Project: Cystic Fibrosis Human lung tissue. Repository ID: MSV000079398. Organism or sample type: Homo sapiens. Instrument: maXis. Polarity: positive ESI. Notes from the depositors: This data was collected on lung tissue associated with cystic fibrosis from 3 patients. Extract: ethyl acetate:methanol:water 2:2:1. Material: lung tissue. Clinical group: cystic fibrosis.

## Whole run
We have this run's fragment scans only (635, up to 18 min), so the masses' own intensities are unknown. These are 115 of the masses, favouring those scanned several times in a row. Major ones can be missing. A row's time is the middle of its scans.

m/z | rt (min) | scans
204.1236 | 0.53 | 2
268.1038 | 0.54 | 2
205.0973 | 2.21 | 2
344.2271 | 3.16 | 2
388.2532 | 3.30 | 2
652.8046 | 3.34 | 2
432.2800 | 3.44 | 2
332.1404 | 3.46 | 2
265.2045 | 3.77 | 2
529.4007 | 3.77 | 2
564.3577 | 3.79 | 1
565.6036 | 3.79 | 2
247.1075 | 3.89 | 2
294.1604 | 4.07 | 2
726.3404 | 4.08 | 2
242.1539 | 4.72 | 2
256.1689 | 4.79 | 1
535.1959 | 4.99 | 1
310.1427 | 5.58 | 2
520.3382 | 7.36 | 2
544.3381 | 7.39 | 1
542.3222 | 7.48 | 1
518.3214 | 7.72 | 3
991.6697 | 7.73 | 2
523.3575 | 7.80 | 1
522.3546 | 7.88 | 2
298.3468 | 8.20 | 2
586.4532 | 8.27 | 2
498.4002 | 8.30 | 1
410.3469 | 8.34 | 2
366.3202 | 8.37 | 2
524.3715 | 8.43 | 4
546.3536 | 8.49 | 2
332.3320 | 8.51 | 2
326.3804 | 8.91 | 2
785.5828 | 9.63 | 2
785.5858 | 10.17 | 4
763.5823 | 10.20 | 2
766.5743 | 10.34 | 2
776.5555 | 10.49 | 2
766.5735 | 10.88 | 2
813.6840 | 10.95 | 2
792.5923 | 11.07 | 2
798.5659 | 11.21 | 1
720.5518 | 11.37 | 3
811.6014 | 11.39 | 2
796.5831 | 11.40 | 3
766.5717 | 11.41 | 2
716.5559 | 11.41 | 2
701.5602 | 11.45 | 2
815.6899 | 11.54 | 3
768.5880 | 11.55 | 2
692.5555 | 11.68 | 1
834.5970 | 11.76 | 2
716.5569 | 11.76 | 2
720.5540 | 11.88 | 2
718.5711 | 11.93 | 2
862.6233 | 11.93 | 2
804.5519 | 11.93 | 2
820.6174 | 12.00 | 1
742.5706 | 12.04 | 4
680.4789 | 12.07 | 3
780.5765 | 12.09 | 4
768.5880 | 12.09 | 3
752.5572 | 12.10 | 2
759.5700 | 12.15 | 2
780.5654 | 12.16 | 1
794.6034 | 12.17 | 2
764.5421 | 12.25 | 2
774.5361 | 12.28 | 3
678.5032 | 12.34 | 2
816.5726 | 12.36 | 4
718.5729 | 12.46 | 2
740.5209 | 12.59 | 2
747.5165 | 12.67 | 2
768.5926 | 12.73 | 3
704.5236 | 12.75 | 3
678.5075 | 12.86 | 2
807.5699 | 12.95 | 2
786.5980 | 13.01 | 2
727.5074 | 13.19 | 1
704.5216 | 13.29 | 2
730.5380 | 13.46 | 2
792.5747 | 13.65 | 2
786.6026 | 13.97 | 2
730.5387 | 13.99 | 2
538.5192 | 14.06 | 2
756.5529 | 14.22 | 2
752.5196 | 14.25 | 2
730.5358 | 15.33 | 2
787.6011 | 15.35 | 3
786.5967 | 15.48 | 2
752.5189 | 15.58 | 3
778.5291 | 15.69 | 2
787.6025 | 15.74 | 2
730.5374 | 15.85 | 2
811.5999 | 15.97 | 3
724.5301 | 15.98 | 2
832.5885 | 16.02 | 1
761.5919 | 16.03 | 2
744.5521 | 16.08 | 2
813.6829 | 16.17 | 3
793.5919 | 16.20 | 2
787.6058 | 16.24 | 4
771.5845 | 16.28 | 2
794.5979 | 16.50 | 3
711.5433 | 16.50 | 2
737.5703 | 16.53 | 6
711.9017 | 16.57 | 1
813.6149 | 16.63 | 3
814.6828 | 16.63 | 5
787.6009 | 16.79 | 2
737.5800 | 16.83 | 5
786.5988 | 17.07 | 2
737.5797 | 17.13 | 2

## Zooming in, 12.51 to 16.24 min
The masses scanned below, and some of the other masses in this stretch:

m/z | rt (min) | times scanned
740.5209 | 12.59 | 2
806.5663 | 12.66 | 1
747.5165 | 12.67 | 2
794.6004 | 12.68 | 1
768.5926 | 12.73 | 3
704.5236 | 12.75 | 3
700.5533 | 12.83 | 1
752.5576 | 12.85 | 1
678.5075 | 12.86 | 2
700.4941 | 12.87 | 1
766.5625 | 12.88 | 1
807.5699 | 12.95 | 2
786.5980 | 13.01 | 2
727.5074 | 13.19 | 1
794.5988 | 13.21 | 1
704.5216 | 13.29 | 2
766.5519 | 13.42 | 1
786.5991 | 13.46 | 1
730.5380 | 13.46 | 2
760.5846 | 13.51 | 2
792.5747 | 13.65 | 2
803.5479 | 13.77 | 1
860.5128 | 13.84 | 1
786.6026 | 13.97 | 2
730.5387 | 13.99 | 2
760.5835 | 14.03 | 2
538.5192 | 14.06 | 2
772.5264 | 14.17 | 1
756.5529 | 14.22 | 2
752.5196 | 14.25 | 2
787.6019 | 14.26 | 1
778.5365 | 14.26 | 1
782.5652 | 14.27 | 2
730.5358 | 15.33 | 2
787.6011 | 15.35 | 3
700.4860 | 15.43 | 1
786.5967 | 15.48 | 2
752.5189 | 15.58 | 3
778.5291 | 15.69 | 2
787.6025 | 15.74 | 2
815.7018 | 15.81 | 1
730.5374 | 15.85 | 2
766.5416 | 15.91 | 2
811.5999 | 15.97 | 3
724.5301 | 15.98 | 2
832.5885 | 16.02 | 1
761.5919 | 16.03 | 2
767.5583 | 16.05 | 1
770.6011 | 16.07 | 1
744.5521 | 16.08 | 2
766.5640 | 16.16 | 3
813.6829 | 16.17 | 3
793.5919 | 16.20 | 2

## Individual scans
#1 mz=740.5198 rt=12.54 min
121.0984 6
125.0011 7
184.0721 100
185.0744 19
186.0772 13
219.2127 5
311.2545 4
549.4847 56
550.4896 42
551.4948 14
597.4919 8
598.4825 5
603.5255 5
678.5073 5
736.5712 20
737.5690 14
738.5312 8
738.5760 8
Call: Composition C41H75NO8P+; not identified further. This scan alone may not settle the call. (p = 0.92).
Assigned peaks: 219.2127: C16H27+; 597.4919: C39H65O4+

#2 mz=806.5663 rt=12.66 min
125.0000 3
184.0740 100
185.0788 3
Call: Ion C46H81NO8P+, likely [M+H]+ of C46H80NO8P; structure open. (p = 0.93) Likely class: Glycerophospholipids.

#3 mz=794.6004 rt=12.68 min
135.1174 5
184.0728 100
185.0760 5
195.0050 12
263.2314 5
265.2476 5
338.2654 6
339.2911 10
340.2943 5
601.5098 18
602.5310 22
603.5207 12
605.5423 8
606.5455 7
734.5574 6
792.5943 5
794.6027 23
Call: Likely the lipid PC O-38:5 (C46H84NO7P, [M+H]+). This scan alone may not settle the call. (p = 0.71).
Assigned peaks: 135.1174: C10H15+; 195.0050: C5H8O6P+; 339.2911: C21H39O3+; 606.5455: C38H72NO4+; 794.6027: C46H85NO7P+ precursor

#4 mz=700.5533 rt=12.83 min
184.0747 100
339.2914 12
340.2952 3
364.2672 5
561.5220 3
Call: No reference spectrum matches. Candidate ion formulas, none certain: C43H74NO6+, score 0.19.

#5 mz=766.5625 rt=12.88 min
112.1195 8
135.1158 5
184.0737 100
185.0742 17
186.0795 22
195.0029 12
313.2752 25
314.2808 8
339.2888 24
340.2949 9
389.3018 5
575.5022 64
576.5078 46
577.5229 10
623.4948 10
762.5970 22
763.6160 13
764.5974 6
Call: Composition C40H81NO10P+; not identified further. (p = 0.90). Likely class: Glycerophospholipids. This scan alone may not settle the call.
Assigned peaks: 135.1158: C10H15+; 313.2752: C19H37O3+; 339.2888: C21H39O3+; 389.3018: C25H41O3+; 575.5022: C37H67O4+; 576.5078: C33H71NO4P+; 577.5229: C37H69O4+

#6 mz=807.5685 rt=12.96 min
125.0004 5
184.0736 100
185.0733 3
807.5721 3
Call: Likely the lipid PC 38:6 (C46H80NO8P, [M+H]+). The selected precursor is its M+1 isotope peak. (p = 0.83)

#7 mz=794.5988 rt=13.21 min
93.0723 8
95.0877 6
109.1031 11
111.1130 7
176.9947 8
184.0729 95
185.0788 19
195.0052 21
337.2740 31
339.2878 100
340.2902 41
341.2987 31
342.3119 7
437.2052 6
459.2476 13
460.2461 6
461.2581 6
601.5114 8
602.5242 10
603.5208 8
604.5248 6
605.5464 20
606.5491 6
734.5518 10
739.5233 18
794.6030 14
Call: Tentatively the lipid LPC 38:5 (C46H84NO7P, [M+H]+). This scan alone may not settle the call. (p = 0.61).
Assigned peaks: 176.9947: C5H6O5P+; 195.0052: C5H8O6P+; 337.2740: C21H37O3+; 339.2878: C21H39O3+; 459.2476: C23H40O7P+; 460.2461: C22H39NO7P+; 602.5242: C35H73NO4P+; 734.5518: C43H77NO6P+ loss of C3H8O; 794.6030: C46H85NO7P+ precursor

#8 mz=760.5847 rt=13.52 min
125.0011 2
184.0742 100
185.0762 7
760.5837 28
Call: Ion C42H83NO8P+, likely [M+H]+ of C42H82NO8P; structure open. This scan alone may not settle the call. (p = 0.90)

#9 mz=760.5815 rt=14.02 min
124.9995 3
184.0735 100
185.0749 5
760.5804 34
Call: Ion C42H83NO8P+, likely [M+H]+ of C42H82NO8P; structure open. This scan alone may not settle the call. (p = 0.74)

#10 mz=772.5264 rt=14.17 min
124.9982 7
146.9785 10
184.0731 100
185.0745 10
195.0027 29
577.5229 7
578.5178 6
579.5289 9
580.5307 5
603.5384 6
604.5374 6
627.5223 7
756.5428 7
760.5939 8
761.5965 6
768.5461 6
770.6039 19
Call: Best ion formula, uncertain: C45H75NO7P+. This scan alone may not settle the call. (p = 0.71).
Assigned peaks: 577.5229: C37H69O4+; 578.5178: C36H68NO4+; 580.5307: C36H70NO4+; 603.5384: C39H71O4+

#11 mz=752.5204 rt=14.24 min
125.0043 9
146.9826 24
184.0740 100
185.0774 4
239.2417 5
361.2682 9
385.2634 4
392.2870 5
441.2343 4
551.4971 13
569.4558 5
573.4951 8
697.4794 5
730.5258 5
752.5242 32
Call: Best ion formula, uncertain: C42H75NO8P+. This scan alone may not settle the call. (p = 0.70).
Assigned peaks: 146.9826: C4H4O4P+; 697.4794: C39H70O8P+ loss of C3H5N; 752.5242: C42H75NO8P+ precursor

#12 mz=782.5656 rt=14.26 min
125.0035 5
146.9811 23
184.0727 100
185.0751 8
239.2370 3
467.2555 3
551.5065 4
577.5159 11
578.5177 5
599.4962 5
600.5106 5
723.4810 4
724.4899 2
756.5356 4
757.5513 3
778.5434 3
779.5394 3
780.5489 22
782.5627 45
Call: Best ion formula, uncertain: C44H81NO8P+. (p = 0.70)

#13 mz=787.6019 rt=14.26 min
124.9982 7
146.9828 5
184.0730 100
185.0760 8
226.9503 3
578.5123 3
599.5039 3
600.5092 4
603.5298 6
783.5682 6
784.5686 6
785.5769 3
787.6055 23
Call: Best ion formula, uncertain: C44H85NO8P+. The selected precursor is its M+1 isotope peak. (p = 0.77)

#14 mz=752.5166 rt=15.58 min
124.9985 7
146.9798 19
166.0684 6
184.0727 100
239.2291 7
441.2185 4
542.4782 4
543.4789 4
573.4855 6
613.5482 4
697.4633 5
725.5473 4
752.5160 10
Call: Best ion formula, uncertain: C42H75NO8P+. This scan alone may not settle the call. (p = 0.63).
Assigned peaks: 573.4855: C37H65O4+; 752.5160: C42H75NO8P+ precursor

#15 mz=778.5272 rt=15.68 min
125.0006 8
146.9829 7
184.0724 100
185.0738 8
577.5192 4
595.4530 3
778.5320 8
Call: Best ion formula, uncertain: C42H78NNaO8P+. This ion alone may not settle the call. (p = 0.78)

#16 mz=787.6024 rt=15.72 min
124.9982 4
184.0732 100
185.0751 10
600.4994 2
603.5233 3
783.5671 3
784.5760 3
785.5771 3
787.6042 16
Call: Best ion formula, uncertain: C44H85NO8P+. The selected precursor is its M+1 isotope peak. (p = 0.89)

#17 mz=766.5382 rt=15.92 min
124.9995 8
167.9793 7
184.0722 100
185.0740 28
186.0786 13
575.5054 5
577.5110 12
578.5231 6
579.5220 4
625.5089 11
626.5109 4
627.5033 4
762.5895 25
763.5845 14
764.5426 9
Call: Best ion formula, uncertain: C43H77NO8P+. (p = 0.82).
Assigned peaks: 575.5054: C37H67O4+

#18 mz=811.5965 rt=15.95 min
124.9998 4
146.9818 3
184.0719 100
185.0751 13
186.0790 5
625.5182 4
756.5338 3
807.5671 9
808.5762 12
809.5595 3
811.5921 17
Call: Best ion formula, uncertain: C45H84N2O8P+. This ion alone may not settle the call. (p = 0.69)

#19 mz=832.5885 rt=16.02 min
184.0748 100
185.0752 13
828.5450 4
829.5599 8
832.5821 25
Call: Ion C48H83NO8P+, likely [M+H]+ of C48H82NO8P; structure open. (p = 0.82)

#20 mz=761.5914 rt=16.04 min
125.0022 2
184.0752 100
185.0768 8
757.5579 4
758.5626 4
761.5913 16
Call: Tentatively the lipid PC 34:1 (C42H82NO8P, [M+H]+). The selected precursor is its M+1 isotope peak. (p = 0.67)

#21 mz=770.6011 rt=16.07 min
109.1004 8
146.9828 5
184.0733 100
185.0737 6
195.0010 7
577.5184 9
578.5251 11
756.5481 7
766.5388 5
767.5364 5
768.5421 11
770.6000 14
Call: Best ion formula, uncertain: C44H85NO7P+. (p = 0.59).
Assigned peaks: 109.1004: C8H13+; 146.9828: C4H4O4P+; 577.5184: C37H69O4+; 578.5251: C33H73NO4P+; 770.6000: C44H85NO7P+ precursor

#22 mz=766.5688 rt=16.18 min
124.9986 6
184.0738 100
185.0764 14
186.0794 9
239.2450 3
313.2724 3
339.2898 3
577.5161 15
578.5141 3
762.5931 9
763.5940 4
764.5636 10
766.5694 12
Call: Composition C44H81NO7P+; not identified further. (p = 1.00)

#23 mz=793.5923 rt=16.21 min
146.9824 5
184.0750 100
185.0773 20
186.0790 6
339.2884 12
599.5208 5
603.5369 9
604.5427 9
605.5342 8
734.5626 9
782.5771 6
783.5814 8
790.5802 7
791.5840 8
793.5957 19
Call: Likely the lipid PC O-38:6 (C46H82NO7P, [M+H]+). The selected precursor is its M+1 isotope peak. (p = 0.78)

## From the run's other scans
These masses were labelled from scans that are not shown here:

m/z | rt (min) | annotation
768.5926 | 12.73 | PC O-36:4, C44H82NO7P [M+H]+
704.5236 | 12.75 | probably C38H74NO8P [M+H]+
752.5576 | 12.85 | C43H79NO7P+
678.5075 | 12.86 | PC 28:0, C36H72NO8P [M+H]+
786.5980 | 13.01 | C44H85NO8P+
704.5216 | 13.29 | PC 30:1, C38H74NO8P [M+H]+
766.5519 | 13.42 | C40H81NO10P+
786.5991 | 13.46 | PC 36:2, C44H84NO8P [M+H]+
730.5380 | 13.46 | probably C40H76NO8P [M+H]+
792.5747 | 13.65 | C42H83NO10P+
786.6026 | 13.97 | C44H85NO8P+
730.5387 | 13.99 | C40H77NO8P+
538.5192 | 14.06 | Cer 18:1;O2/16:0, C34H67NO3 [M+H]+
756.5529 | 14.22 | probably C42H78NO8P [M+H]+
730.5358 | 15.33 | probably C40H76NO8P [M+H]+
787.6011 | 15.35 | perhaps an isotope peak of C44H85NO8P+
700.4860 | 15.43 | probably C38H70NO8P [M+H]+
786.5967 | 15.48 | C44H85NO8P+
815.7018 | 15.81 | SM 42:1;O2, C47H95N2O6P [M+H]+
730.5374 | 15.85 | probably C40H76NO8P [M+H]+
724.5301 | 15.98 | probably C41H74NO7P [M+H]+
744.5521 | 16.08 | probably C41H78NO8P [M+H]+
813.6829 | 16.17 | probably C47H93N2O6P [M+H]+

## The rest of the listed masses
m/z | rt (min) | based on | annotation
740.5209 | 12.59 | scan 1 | probably C41H75NO8P+
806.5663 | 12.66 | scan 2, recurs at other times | probably C46H80NO8P [M+H]+ (perhaps background, or a peak's tail)
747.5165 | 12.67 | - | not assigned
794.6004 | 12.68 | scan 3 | likely PC O-38:5, C46H84NO7P [M+H]+
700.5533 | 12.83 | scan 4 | not assigned
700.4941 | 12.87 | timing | probably [M+Na]+ of the molecule that gives 678.5075 (PC 28:0)
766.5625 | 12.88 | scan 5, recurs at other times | probably C40H81NO10P+ (perhaps background, or a peak's tail)
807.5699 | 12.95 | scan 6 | perhaps an isotope peak of C46H81NO8P+
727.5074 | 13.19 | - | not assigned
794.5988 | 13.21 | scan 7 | tentatively LPC 38:5, C46H84NO7P [M+H]+
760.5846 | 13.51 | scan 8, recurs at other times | probably C42H82NO8P [M+H]+ (perhaps background, or a peak's tail)
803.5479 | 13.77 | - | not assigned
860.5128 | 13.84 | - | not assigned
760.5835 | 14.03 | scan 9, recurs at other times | probably C42H82NO8P [M+H]+ (perhaps background, or a peak's tail)
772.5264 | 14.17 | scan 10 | tentatively C45H75NO7P+
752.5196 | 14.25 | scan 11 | tentatively C42H75NO8P+
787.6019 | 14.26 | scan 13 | perhaps an isotope peak of C44H85NO8P+
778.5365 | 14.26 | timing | probably [M+Na]+ of the molecule that gives 756.5529 (C42H78NO8P)
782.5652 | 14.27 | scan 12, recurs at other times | tentatively C44H81NO8P+ (perhaps background, or a peak's tail)
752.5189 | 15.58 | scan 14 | tentatively C42H75NO8P+
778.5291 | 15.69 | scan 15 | tentatively C42H78NNaO8P+
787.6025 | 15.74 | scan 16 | perhaps an isotope peak of C44H85NO8P+
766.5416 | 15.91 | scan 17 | tentatively C43H77NO8P+
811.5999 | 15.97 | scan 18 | tentatively C45H84N2O8P+
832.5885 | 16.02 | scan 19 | probably C48H82NO8P [M+H]+
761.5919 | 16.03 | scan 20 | perhaps an isotope peak of C42H83NO8P+
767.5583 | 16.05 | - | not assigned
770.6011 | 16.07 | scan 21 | tentatively C44H85NO7P+
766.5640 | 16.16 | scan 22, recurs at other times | C44H81NO7P+ (perhaps background, or a peak's tail)
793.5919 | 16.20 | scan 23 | perhaps an isotope peak of C46H83NO7P+

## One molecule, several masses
- At 12.86 min, 2 masses probably come from one molecule, PC 28:0 (C36H72NO8P): 678.5075 [M+H]+ and 700.4941 [M+Na]+.
- At 14.22 min, 2 masses probably come from one molecule, C42H78NO8P: 756.5529 [M+H]+ and 778.5365 [M+Na]+.